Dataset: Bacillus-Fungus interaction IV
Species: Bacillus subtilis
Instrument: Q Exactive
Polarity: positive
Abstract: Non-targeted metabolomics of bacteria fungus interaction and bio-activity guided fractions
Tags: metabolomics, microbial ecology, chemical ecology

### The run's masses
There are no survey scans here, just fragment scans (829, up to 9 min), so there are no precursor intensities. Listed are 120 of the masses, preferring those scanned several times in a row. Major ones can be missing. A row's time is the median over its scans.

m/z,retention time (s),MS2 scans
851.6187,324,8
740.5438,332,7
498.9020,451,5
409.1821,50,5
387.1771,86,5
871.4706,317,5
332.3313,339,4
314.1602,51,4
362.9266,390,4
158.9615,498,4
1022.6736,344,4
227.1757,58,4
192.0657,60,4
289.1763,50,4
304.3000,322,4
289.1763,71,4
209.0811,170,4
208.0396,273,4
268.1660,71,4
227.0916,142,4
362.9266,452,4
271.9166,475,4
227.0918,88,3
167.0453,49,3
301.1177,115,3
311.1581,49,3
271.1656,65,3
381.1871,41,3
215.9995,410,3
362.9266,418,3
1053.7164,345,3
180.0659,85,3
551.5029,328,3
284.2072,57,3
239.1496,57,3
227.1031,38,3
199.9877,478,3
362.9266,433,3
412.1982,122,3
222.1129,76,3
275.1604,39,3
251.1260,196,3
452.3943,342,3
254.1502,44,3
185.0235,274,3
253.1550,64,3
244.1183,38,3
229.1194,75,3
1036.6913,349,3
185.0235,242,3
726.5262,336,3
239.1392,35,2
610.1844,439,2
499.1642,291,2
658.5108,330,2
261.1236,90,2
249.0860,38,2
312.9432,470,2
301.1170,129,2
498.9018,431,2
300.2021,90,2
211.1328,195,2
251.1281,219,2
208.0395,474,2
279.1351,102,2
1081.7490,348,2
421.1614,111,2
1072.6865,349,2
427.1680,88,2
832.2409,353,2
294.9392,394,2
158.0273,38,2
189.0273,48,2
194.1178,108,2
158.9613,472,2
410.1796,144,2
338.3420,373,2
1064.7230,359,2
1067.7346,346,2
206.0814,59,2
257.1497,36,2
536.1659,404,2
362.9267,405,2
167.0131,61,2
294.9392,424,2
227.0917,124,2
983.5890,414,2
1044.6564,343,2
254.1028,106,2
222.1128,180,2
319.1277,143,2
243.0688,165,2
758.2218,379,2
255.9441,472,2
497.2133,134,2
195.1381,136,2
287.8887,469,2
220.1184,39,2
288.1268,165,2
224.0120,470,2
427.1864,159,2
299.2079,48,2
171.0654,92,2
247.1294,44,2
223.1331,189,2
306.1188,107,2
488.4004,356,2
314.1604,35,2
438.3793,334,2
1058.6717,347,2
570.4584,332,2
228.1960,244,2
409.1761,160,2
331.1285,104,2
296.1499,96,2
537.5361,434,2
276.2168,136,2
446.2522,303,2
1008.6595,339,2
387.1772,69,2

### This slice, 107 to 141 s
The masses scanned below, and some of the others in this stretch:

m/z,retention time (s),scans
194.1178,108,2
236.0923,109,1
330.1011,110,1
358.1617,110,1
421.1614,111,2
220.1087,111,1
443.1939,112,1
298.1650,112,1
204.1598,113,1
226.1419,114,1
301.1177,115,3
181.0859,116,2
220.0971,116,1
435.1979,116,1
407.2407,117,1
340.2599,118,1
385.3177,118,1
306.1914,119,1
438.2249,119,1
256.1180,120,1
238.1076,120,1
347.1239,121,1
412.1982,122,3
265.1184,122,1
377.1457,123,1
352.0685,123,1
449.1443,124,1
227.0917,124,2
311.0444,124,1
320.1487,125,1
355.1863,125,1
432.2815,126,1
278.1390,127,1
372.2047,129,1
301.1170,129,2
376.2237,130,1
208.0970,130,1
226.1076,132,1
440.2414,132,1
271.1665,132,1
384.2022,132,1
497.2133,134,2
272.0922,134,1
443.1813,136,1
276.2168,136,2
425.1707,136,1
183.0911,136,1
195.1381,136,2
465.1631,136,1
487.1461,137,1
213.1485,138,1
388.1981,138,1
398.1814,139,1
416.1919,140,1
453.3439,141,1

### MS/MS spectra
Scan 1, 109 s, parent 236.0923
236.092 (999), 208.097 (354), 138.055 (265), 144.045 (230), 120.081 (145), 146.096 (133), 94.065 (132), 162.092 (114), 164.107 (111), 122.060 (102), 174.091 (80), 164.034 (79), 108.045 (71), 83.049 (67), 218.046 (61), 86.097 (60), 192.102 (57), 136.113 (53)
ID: Tentative composition C12H14NO4+. Estimated probability 0.77.
Peak assignments:
- m/z 83.049 C5H7O+
- m/z 94.065 C6H8N+
- m/z 108.045 C6H6NO+
- m/z 120.081 C8H10N+
- m/z 122.060 C7H8NO+
- m/z 136.113 C9H14N+ (loss of C3O4)
- m/z 138.055 C7H8NO2+ (loss of C5H6O2)
- m/z 144.045 C9H6NO+ (loss of C3H8O3)
- m/z 146.096 C10H12N+ (loss of C2H2O4)
- m/z 162.092 C10H12NO+ (loss of C2H2O3)
- m/z 164.034 C8H6NO3+ (loss of C4H8O)
- m/z 164.107 C10H14NO+ (loss of C2O3)
- m/z 174.091 C11H12NO+ (loss of CH2O3)
- m/z 192.102 C11H14NO2+ (loss of CO2)
- m/z 208.097 C11H14NO3+ (loss of CO)
- m/z 236.092 C12H14NO4+ precursor

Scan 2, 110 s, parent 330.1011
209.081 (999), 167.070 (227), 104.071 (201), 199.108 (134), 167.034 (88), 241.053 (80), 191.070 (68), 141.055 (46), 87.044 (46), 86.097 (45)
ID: Likely formula C14H19NO6S ([M+H]+, ion C14H20NO6S+). Estimated probability 0.76.
Peak assignments:
- m/z 86.097 C5H12N+
- m/z 87.044 C4H7O2+
- m/z 104.071 C4H10NO2+
- m/z 141.055 C7H9O3+
- m/z 167.034 C8H7O4+
- m/z 167.070 C9H11O3+
- m/z 191.070 C11H11O3+
- m/z 209.081 C11H13O4+
- m/z 241.053 C11H13O4S+ (loss of C3H7NO2)

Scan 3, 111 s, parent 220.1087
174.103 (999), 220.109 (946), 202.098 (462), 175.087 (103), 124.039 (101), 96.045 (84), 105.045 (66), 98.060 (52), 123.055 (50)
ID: [M+H]+ of C11H13N3O2, probably N-(2-oxopiperidin-3-yl)pyridine-2-carboxamide, O=C(NC1CCCNC1=O)c1ccccn1. Estimated probability 0.75.
Structure candidates for C11H13N3O2 [M+H]+, most likely first:
- N-(2-oxopiperidin-3-yl)pyridine-2-carboxamide, O=C(NC1CCCNC1=O)c1ccccn1 (0.75)
- none of these (0.25)
Peak assignments:
- m/z 96.045 C5H6NO+
- m/z 98.060 C5H8NO+ (piece *C1CCCNC1=O)
- m/z 105.045 C6H5N2+
- m/z 123.055 C6H7N2O+ (piece *NC(=O)c1ccccn1)
- m/z 124.039 C6H6NO2+ (loss of C5H8N2)
- m/z 174.103 C10H12N3+ (loss of CH2O2)
- m/z 175.087 C10H11N2O+ (loss of CH3NO)
- m/z 202.098 C11H12N3O+ (loss of H2O)
- m/z 220.109 C11H14N3O2+ precursor

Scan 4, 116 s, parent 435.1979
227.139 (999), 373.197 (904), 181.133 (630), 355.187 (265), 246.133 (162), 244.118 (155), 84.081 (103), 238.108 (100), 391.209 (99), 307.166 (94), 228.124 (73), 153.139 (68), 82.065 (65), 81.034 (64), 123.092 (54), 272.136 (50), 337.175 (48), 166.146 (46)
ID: Candidate ion formulas, none certain: C18H31N2O10+ 0.89. The first would be C18H30N2O10 as [M+H]+. Under C18H31N2O10+: assigned product ions: 391.209 C17H31N2O8+, 373.197 C17H29N2O7+, 355.187 C17H27N2O6+, 337.175 C17H25N2O5+, 307.166 C16H23N2O4+, 246.133 C11H20NO5+, 244.118 C11H18NO5+, 238.108 C12H16NO4+, 228.124 C11H18NO4+, 227.139 C11H19N2O3+, 181.133 C10H17N2O+, 153.139 C9H17N2+, 123.092 C7H11N2+, 84.081 C5H10N+, 82.065 C5H8N+, 81.034 C5H5O+.

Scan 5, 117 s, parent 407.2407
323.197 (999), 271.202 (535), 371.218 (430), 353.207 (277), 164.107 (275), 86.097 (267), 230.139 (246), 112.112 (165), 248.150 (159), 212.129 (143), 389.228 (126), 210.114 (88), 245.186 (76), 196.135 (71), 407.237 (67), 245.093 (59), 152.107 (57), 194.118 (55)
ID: Likely formula C18H34N2O8 ([M+H]+, ion C18H35N2O8+). Estimated probability 0.77. Likely class: Carboxylic acids and derivatives.
Peak assignments:
- m/z 86.097 C5H12N+
- m/z 112.112 C7H14N+
- m/z 152.107 C9H14NO+
- m/z 164.107 C10H14NO+
- m/z 194.118 C11H16NO2+
- m/z 210.114 C11H16NO3+
- m/z 212.129 C11H18NO3+
- m/z 230.139 C11H20NO4+
- m/z 245.186 C12H25N2O3+
- m/z 248.150 C11H22NO5+
- m/z 271.202 C14H27N2O3+
- m/z 323.197 C17H27N2O4+
- m/z 353.207 C18H29N2O5+ (loss of 3 H2O)
- m/z 371.218 C18H31N2O6+ (loss of 2 H2O)
- m/z 389.228 C18H33N2O7+ (loss of H2O)
- m/z 407.237 C18H35N2O8+ precursor

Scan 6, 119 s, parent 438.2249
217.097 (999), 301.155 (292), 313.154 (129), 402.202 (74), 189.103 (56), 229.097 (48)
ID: Likely formula C21H31N3O7 ([M+H]+, ion C21H32N3O7+). Estimated probability 0.74.
Peak assignments:
- m/z 189.103 C11H13N2O+
- m/z 217.097 C12H13N2O2+
- m/z 229.097 C13H13N2O2+
- m/z 301.155 C17H21N2O3+
- m/z 313.154 C18H21N2O3+
- m/z 402.202 C21H28N3O5+ (loss of 2 H2O)

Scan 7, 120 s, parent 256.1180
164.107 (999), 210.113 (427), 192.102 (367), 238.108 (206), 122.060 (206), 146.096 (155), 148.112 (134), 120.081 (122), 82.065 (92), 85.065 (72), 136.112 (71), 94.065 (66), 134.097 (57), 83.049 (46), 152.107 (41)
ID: Likely formula C12H17NO5 ([M+H]+, ion C12H18NO5+). Estimated probability 0.98.
Structure candidates for C12H17NO5 [M+H]+, most likely first:
- O=Cc1ccc(CO)n1CCCCC(O)C(=O)O (in silico) (0.15)
- none of these (0.85)
Peak assignments:
- m/z 82.065 C5H8N+
- m/z 83.049 C5H7O+
- m/z 85.065 C5H9O+
- m/z 94.065 C6H8N+
- m/z 120.081 C8H10N+
- m/z 122.060 C7H8NO+
- m/z 134.097 C9H12N+
- m/z 136.112 C9H14N+
- m/z 146.096 C10H12N+
- m/z 148.112 C10H14N+
- m/z 152.107 C9H14NO+
- m/z 164.107 C10H14NO+ (loss of C2H4O4)
- m/z 192.102 C11H14NO2+ (loss of CH2O2 + H2O)
- m/z 210.113 C11H16NO3+ (loss of CH2O2)
- m/z 238.108 C12H16NO4+ (loss of H2O)

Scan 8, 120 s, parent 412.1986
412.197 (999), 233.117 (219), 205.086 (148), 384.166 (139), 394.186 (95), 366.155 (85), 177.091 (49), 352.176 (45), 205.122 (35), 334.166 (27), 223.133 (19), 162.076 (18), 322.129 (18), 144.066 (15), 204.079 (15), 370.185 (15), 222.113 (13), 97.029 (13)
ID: Fragments with one fitting formula: 162.076 C6H12NO4+, 144.066 C6H10NO3+, 97.029 C5H5O2+.

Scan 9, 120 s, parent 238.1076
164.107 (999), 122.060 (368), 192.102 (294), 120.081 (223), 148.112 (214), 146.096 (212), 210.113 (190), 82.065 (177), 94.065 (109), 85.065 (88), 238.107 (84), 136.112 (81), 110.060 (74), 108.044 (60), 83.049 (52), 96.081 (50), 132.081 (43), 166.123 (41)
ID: Appears at about the same time as scan 7, and the two masses fit one molecule, C12H17NO5, as [M+H]+ there and [M+H-H2O]+ here. So this ion is probably C12H16NO4+.
Peak assignments:
- m/z 82.065 C5H8N+
- m/z 83.049 C5H7O+
- m/z 85.065 C5H9O+
- m/z 94.065 C6H8N+
- m/z 96.081 C6H10N+
- m/z 108.044 C6H6NO+
- m/z 110.060 C6H8NO+
- m/z 120.081 C8H10N+
- m/z 122.060 C7H8NO+
- m/z 132.081 C9H10N+
- m/z 136.112 C9H14N+
- m/z 146.096 C10H12N+ (loss of C2H4O4)
- m/z 148.112 C10H14N+ (loss of C2H2O4)
- m/z 164.107 C10H14NO+ (loss of C2H2O3)
- m/z 166.123 C10H16NO+ (loss of C2O3)
- m/z 192.102 C11H14NO2+ (loss of CH2O2)
- m/z 210.113 C11H16NO3+ (loss of CO)
- m/z 238.107 C12H16NO4+ precursor

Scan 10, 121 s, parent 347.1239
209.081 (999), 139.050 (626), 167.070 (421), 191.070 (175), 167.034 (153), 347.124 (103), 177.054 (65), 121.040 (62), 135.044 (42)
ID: Likely formula C17H18N2O6 ([M+H]+, ion C17H19N2O6+). Estimated probability 0.92.
Peak assignments:
- m/z 121.040 C6H5N2O+
- m/z 135.044 C8H7O2+
- m/z 139.050 C6H7N2O2+
- m/z 167.034 C8H7O4+
- m/z 167.070 C9H11O3+
- m/z 177.054 C10H9O3+
- m/z 191.070 C11H11O3+
- m/z 209.081 C11H13O4+
- m/z 347.124 C17H19N2O6+ precursor

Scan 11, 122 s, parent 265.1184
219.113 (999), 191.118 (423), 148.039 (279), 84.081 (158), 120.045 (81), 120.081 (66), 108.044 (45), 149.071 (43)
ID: Likely formula C13H16N2O4 ([M+H]+, ion C13H17N2O4+). Estimated probability 0.76. Likely class: Carboxylic acids and derivatives.
Peak assignments:
- m/z 84.081 C5H10N+
- m/z 108.044 C6H6NO+
- m/z 120.045 C7H6NO+
- m/z 120.081 C8H10N+
- m/z 148.039 C8H6NO2+
- m/z 149.071 C8H9N2O+
- m/z 191.118 C11H15N2O+ (loss of C2H2O3)
- m/z 219.113 C12H15N2O2+ (loss of CH2O2)

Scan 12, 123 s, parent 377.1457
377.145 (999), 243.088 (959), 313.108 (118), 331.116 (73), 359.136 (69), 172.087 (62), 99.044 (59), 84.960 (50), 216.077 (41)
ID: C17H20N4O6, [M+H]+: Riboflavin or an isomer (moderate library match). Cc1cc2nc3c(=O)[nH]c(=O)nc-3n(CC(O)C(O)C(O)CO)c2cc1C. (Pteridines and derivatives).
Peak assignments:
- m/z 99.044 C5H7O2+
- m/z 172.087 C10H10N3+
- m/z 216.077 C11H10N3O2+
- m/z 243.088 C12H11N4O2+
- m/z 359.136 C17H19N4O5+ (loss of H2O)
- m/z 377.145 C17H21N4O6+ precursor

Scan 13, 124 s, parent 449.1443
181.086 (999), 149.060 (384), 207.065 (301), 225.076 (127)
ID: The ion is best explained as C22H25O10+.
Peak assignments:
- m/z 149.060 C9H9O2+
- m/z 181.086 C10H13O3+
- m/z 207.065 C11H11O4+
- m/z 225.076 C11H13O5+

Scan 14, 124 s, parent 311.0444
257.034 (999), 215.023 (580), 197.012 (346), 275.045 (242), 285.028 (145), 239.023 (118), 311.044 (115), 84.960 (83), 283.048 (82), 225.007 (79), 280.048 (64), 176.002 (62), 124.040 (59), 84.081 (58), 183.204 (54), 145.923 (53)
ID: Reads as metal adduct ion. Estimated probability 0.68.

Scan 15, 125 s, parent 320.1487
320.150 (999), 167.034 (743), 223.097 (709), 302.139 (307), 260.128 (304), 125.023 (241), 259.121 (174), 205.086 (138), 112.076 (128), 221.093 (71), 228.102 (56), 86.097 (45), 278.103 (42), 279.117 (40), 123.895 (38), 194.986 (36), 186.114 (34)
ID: Likely formula C17H21NO5 ([M+H]+, ion C17H22NO5+). Estimated probability 0.86.
Peak assignments:
- m/z 86.097 C5H12N+
- m/z 112.076 C6H10NO+
- m/z 125.023 C6H5O3+
- m/z 167.034 C8H7O4+
- m/z 205.086 C12H13O3+
- m/z 223.097 C12H15O4+ (loss of C5H7NO)
- m/z 228.102 C14H14NO2+ (loss of C3H8O3)
- m/z 259.121 C15H17NO3+•
- m/z 260.128 C15H18NO3+ (loss of C2H4O2)
- m/z 278.103 C14H16NO5+ (loss of C3H6)
- m/z 302.139 C17H20NO4+ (loss of H2O)
- m/z 320.150 C17H22NO5+ precursor

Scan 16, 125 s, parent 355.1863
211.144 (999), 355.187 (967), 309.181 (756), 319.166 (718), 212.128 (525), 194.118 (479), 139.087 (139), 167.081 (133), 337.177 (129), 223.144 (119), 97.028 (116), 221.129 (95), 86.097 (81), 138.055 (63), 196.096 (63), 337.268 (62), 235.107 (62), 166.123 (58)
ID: Likely formula C17H26N2O6 ([M+H]+, ion C17H27N2O6+). Estimated probability 0.84.
Structure candidates for C17H26N2O6 [M+H]+, most likely first:
- CC(C)CC1C(=O)N2CCCC2C2(O)OC(C(=O)O)(C(C)C)C(=O)N12 (0.27)
- none of these (0.73)
Peak assignments:
- m/z 86.097 C5H12N+
- m/z 97.028 C5H5O2+
- m/z 138.055 C7H8NO2+
- m/z 139.087 C7H11N2O+
- m/z 166.123 C10H16NO+
- m/z 167.081 C8H11N2O2+
- m/z 194.118 C11H16NO2+
- m/z 196.096 C10H14NO3+
- m/z 211.144 C11H19N2O2+
- m/z 212.128 C11H18NO3+
- m/z 221.129 C12H17N2O2+
- m/z 223.144 C12H19N2O2+
- m/z 235.107 C12H15N2O3+
- m/z 309.181 C16H25N2O4+ (loss of CH2O2)
- m/z 319.166 C17H23N2O4+ (loss of 2 H2O)
- m/z 337.177 C17H25N2O5+ (loss of H2O)
- m/z 355.187 C17H27N2O6+ precursor

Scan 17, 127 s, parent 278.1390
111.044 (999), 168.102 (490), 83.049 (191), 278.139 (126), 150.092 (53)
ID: Likely formula C15H19NO4 ([M+H]+, ion C15H20NO4+). Estimated probability 0.89.
Peak assignments:
- m/z 83.049 C5H7O+
- m/z 111.044 C6H7O2+
- m/z 150.092 C9H12NO+
- m/z 168.102 C9H14NO2+
- m/z 278.139 C15H20NO4+ precursor

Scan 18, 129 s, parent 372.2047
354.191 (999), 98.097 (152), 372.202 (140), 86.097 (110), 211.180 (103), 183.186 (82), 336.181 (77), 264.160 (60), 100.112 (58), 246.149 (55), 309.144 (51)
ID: Tentative composition C18H30NO7+. Estimated probability 0.64.
Peak assignments:
- m/z 86.097 C5H12N+
- m/z 98.097 C6H12N+
- m/z 100.112 C6H14N+
- m/z 246.149 C15H20NO2+
- m/z 264.160 C15H22NO3+
- m/z 336.181 C18H26NO5+ (loss of 2 H2O)
- m/z 354.191 C18H28NO6+ (loss of H2O)
- m/z 372.202 C18H30NO7+ precursor

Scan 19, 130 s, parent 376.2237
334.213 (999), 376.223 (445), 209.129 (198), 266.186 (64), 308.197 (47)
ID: Likely formula C20H29N3O4 ([M+H]+, ion C20H30N3O4+). Estimated probability 0.90.
Peak assignments:
- m/z 209.129 C11H17N2O2+
- m/z 266.186 C14H24N3O2+
- m/z 308.197 C16H26N3O3+ (loss of C4H4O)
- m/z 334.213 C18H28N3O3+ (loss of C2H2O)
- m/z 376.223 C20H30N3O4+ precursor

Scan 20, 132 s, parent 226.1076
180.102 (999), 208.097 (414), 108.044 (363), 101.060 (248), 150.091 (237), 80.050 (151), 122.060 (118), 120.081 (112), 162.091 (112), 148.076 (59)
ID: Likely formula C11H15NO4 ([M+H]+, ion C11H16NO4+). Estimated probability 0.98.
Structure candidates for C11H15NO4 [M+H]+, most likely first:
- 5-[2-formyl-5-(hydroxymethyl)pyrrol-1-yl]pentanoic acid, O=Cc1ccc(CO)n1CCCCC(=O)O (in silico) (0.11)
- none of these (0.89)
Peak assignments:
- m/z 80.050 C5H6N+
- m/z 101.060 C5H9O2+
- m/z 108.044 C6H6NO+
- m/z 120.081 C8H10N+
- m/z 122.060 C7H8NO+
- m/z 148.076 C9H10NO+ (loss of C2H6O3)
- m/z 150.091 C9H12NO+ (loss of C2H4O3)
- m/z 162.091 C10H12NO+ (loss of CH2O2 + H2O)
- m/z 180.102 C10H14NO2+ (loss of CH2O2)
- m/z 208.097 C11H14NO3+ (loss of H2O)

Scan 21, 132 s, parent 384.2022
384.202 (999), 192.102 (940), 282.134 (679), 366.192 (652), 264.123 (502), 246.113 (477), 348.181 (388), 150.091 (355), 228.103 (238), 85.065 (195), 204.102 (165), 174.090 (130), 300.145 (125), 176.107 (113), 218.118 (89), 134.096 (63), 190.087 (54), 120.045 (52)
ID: Likely formula C19H29NO7 ([M+H]+, ion C19H30NO7+). Estimated probability 0.94.
Peak assignments:
- m/z 85.065 C5H9O+
- m/z 120.045 C7H6NO+
- m/z 134.096 C9H12N+
- m/z 150.091 C9H12NO+
- m/z 176.107 C11H14NO+
- m/z 190.087 C11H12NO2+
- m/z 192.102 C11H14NO2+
- m/z 204.102 C12H14NO2+
- m/z 218.118 C13H16NO2+
- m/z 264.123 C14H18NO4+
- m/z 282.134 C14H20NO5+
- m/z 300.145 C14H22NO6+ (loss of C5H8O)
- m/z 348.181 C19H26NO5+ (loss of 2 H2O)
- m/z 366.192 C19H28NO6+ (loss of H2O)
- m/z 384.202 C19H30NO7+ precursor

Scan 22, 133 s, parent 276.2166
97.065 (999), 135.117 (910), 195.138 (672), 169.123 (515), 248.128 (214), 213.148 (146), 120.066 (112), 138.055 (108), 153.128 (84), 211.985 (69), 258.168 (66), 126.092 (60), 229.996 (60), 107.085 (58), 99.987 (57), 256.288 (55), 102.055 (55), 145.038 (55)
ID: Tentative composition C14H30NO4+. Estimated probability 0.76.
Peak assignments:
- m/z 97.065 C6H9O+
- m/z 107.085 C8H11+
- m/z 135.117 C10H15+
- m/z 195.138 C12H19O2+
- m/z 213.148 C12H21O3+

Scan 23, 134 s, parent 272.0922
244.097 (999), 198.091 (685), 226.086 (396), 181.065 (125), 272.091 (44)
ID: Ion formula C15H14NO4+; adduct and structure open. Estimated probability 0.99. Likely class: Carboxylic acids and derivatives.
Structure candidates for C15H13NO4 [M+H]+, most likely first:
- O=Cc1ccc2n1C(Cc1ccc(O)cc1)C(=O)OC2 (0.12)
- none of these (0.88)
Peak assignments:
- m/z 181.065 C13H9O+ (loss of C2H5NO3)
- m/z 198.091 C13H12NO+ (loss of C2H2O3)
- m/z 226.086 C14H12NO2+ (loss of CH2O2)
- m/z 244.097 C14H14NO3+ (loss of CO)
- m/z 272.091 C15H14NO4+ precursor

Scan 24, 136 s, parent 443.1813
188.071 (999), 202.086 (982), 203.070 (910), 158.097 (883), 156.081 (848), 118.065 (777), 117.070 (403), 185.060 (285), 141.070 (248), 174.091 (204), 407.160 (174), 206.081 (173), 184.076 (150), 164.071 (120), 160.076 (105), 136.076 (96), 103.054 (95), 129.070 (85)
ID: Likely formula C23H26N2O7 ([M+H]+, ion C23H27N2O7+). Estimated probability 0.95.
Peak assignments:
- m/z 103.054 C8H7+
- m/z 117.070 C9H9+
- m/z 118.065 C8H8N+
- m/z 129.070 C10H9+
- m/z 136.076 C8H10NO+
- m/z 141.070 C11H9+
- m/z 156.081 C11H10N+
- m/z 158.097 C11H12N+
- m/z 160.076 C10H10NO+
- m/z 164.071 C9H10NO2+
- m/z 174.091 C11H12NO+
- m/z 184.076 C12H10NO+
- m/z 185.060 C12H9O2+
- m/z 188.071 C11H10NO2+
- m/z 202.086 C12H12NO2+
- m/z 203.070 C12H11O3+
- m/z 206.081 C11H12NO3+
- m/z 407.160 C23H23N2O5+ (loss of 2 H2O)

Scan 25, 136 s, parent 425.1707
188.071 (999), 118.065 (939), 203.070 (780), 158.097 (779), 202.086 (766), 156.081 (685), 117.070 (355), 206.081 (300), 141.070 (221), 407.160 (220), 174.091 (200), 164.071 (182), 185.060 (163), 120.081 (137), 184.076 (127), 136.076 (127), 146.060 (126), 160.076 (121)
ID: Appears at about the same time as scan 24, and the two masses fit one molecule, C23H26N2O7, as [M+H]+ there and [M+H-H2O]+ here. So this ion is probably C23H25N2O6+.
Peak assignments:
- m/z 117.070 C9H9+
- m/z 118.065 C8H8N+
- m/z 120.081 C8H10N+
- m/z 136.076 C8H10NO+
- m/z 141.070 C11H9+
- m/z 146.060 C9H8NO+
- m/z 156.081 C11H10N+
- m/z 158.097 C11H12N+
- m/z 160.076 C10H10NO+
- m/z 164.071 C9H10NO2+
- m/z 174.091 C11H12NO+
- m/z 184.076 C12H10NO+
- m/z 185.060 C12H9O2+
- m/z 188.071 C11H10NO2+
- m/z 202.086 C12H12NO2+
- m/z 203.070 C12H11O3+
- m/z 206.081 C11H12NO3+
- m/z 407.160 C23H23N2O5+ (loss of H2O)

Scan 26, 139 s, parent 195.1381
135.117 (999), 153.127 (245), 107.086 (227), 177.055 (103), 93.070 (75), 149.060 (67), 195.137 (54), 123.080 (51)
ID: Ion formula C12H19O2+; adduct and structure open. Estimated probability 1.00.
Peak assignments:
- m/z 93.070 C7H9+
- m/z 107.086 C8H11+ (loss of C4H8O2)
- m/z 123.080 C8H11O+ (loss of C4H8O)
- m/z 135.117 C10H15+ (loss of C2H4O2)
- m/z 153.127 C10H17O+ (loss of C2H2O)
- m/z 195.137 C12H19O2+ precursor

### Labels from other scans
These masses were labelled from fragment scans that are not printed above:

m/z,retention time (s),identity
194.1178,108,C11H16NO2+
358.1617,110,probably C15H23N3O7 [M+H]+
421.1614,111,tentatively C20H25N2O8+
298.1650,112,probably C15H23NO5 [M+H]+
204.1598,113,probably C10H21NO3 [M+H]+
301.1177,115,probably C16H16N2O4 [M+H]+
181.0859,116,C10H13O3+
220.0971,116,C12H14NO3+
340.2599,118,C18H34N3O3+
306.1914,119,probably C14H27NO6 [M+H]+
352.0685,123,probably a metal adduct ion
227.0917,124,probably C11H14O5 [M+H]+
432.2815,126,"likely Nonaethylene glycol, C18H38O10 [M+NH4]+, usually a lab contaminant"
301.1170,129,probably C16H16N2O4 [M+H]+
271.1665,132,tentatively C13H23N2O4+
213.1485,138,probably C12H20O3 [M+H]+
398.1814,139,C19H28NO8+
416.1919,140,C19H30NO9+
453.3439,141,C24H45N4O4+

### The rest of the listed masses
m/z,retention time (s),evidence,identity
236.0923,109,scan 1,tentatively C12H14NO4+
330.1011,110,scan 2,probably C14H19NO6S [M+H]+
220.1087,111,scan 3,"likely N-(2-oxopiperidin-3-yl)pyridine-2-carboxamide, C11H13N3O2 [M+H]+"
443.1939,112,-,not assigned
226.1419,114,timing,probably [M+Na]+ of the molecule that gives 204.1598 (C10H21NO3)
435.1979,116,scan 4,not assigned
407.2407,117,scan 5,probably C18H34N2O8 [M+H]+
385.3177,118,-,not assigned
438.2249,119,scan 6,probably C21H31N3O7 [M+H]+
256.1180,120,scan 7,probably C12H17NO5 [M+H]+
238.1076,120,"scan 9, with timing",probably [M+H-H2O]+ of the molecule that gives 256.1180 (C12H17NO5)
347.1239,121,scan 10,probably C17H18N2O6 [M+H]+
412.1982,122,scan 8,not assigned
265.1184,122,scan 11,probably C13H16N2O4 [M+H]+
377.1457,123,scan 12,"tentatively Riboflavin or an isomer, C17H20N4O6 [M+H]+"
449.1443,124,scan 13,C22H25O10+
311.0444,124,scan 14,probably a metal adduct ion
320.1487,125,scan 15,probably C17H21NO5 [M+H]+
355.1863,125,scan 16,probably C17H26N2O6 [M+H]+
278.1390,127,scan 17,probably C15H19NO4 [M+H]+
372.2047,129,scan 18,tentatively C18H30NO7+
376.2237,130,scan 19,probably C20H29N3O4 [M+H]+
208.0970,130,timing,probably [M+H-H2O]+ of the molecule that gives 226.1076 (C11H15NO4)
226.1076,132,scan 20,probably C11H15NO4 [M+H]+
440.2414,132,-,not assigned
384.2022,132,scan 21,probably C19H29NO7 [M+H]+
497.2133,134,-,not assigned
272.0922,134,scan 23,C15H14NO4+
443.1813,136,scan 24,probably C23H26N2O7 [M+H]+
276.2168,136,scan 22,tentatively C14H30NO4+
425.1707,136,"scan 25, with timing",probably [M+H-H2O]+ of the molecule that gives 443.1813 (C23H26N2O7)
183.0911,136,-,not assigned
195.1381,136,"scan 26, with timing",probably [M+H-H2O]+ of the molecule that gives 213.1485 (C12H20O3)
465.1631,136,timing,probably [M+Na]+ of the molecule that gives 443.1813 (C23H26N2O7)
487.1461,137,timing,probably [M+2Na-H]+ of the molecule that gives 443.1813 (C23H26N2O7)
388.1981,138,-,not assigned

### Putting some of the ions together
- At 113 s, 2 masses probably come from one molecule, C10H21NO3: 204.1598 [M+H]+ and 226.1419 [M+Na]+.
- At 120 s, 2 masses probably come from one molecule, C12H17NO5: 256.1180 [M+H]+ and 238.1076 [M+H-H2O]+.
- At 132 s, 2 masses probably come from one molecule, C11H15NO4: 226.1076 [M+H]+ and 208.0970 [M+H-H2O]+.
- At 136 s, 4 masses probably come from one molecule, C23H26N2O7: 443.1813 [M+H]+, 465.1631 [M+Na]+, 425.1707 [M+H-H2O]+ and 487.1461 [M+2Na-H]+.
- At 138 s, 2 masses probably come from one molecule, C12H20O3: 213.1485 [M+H]+ and 195.1381 [M+H-H2O]+.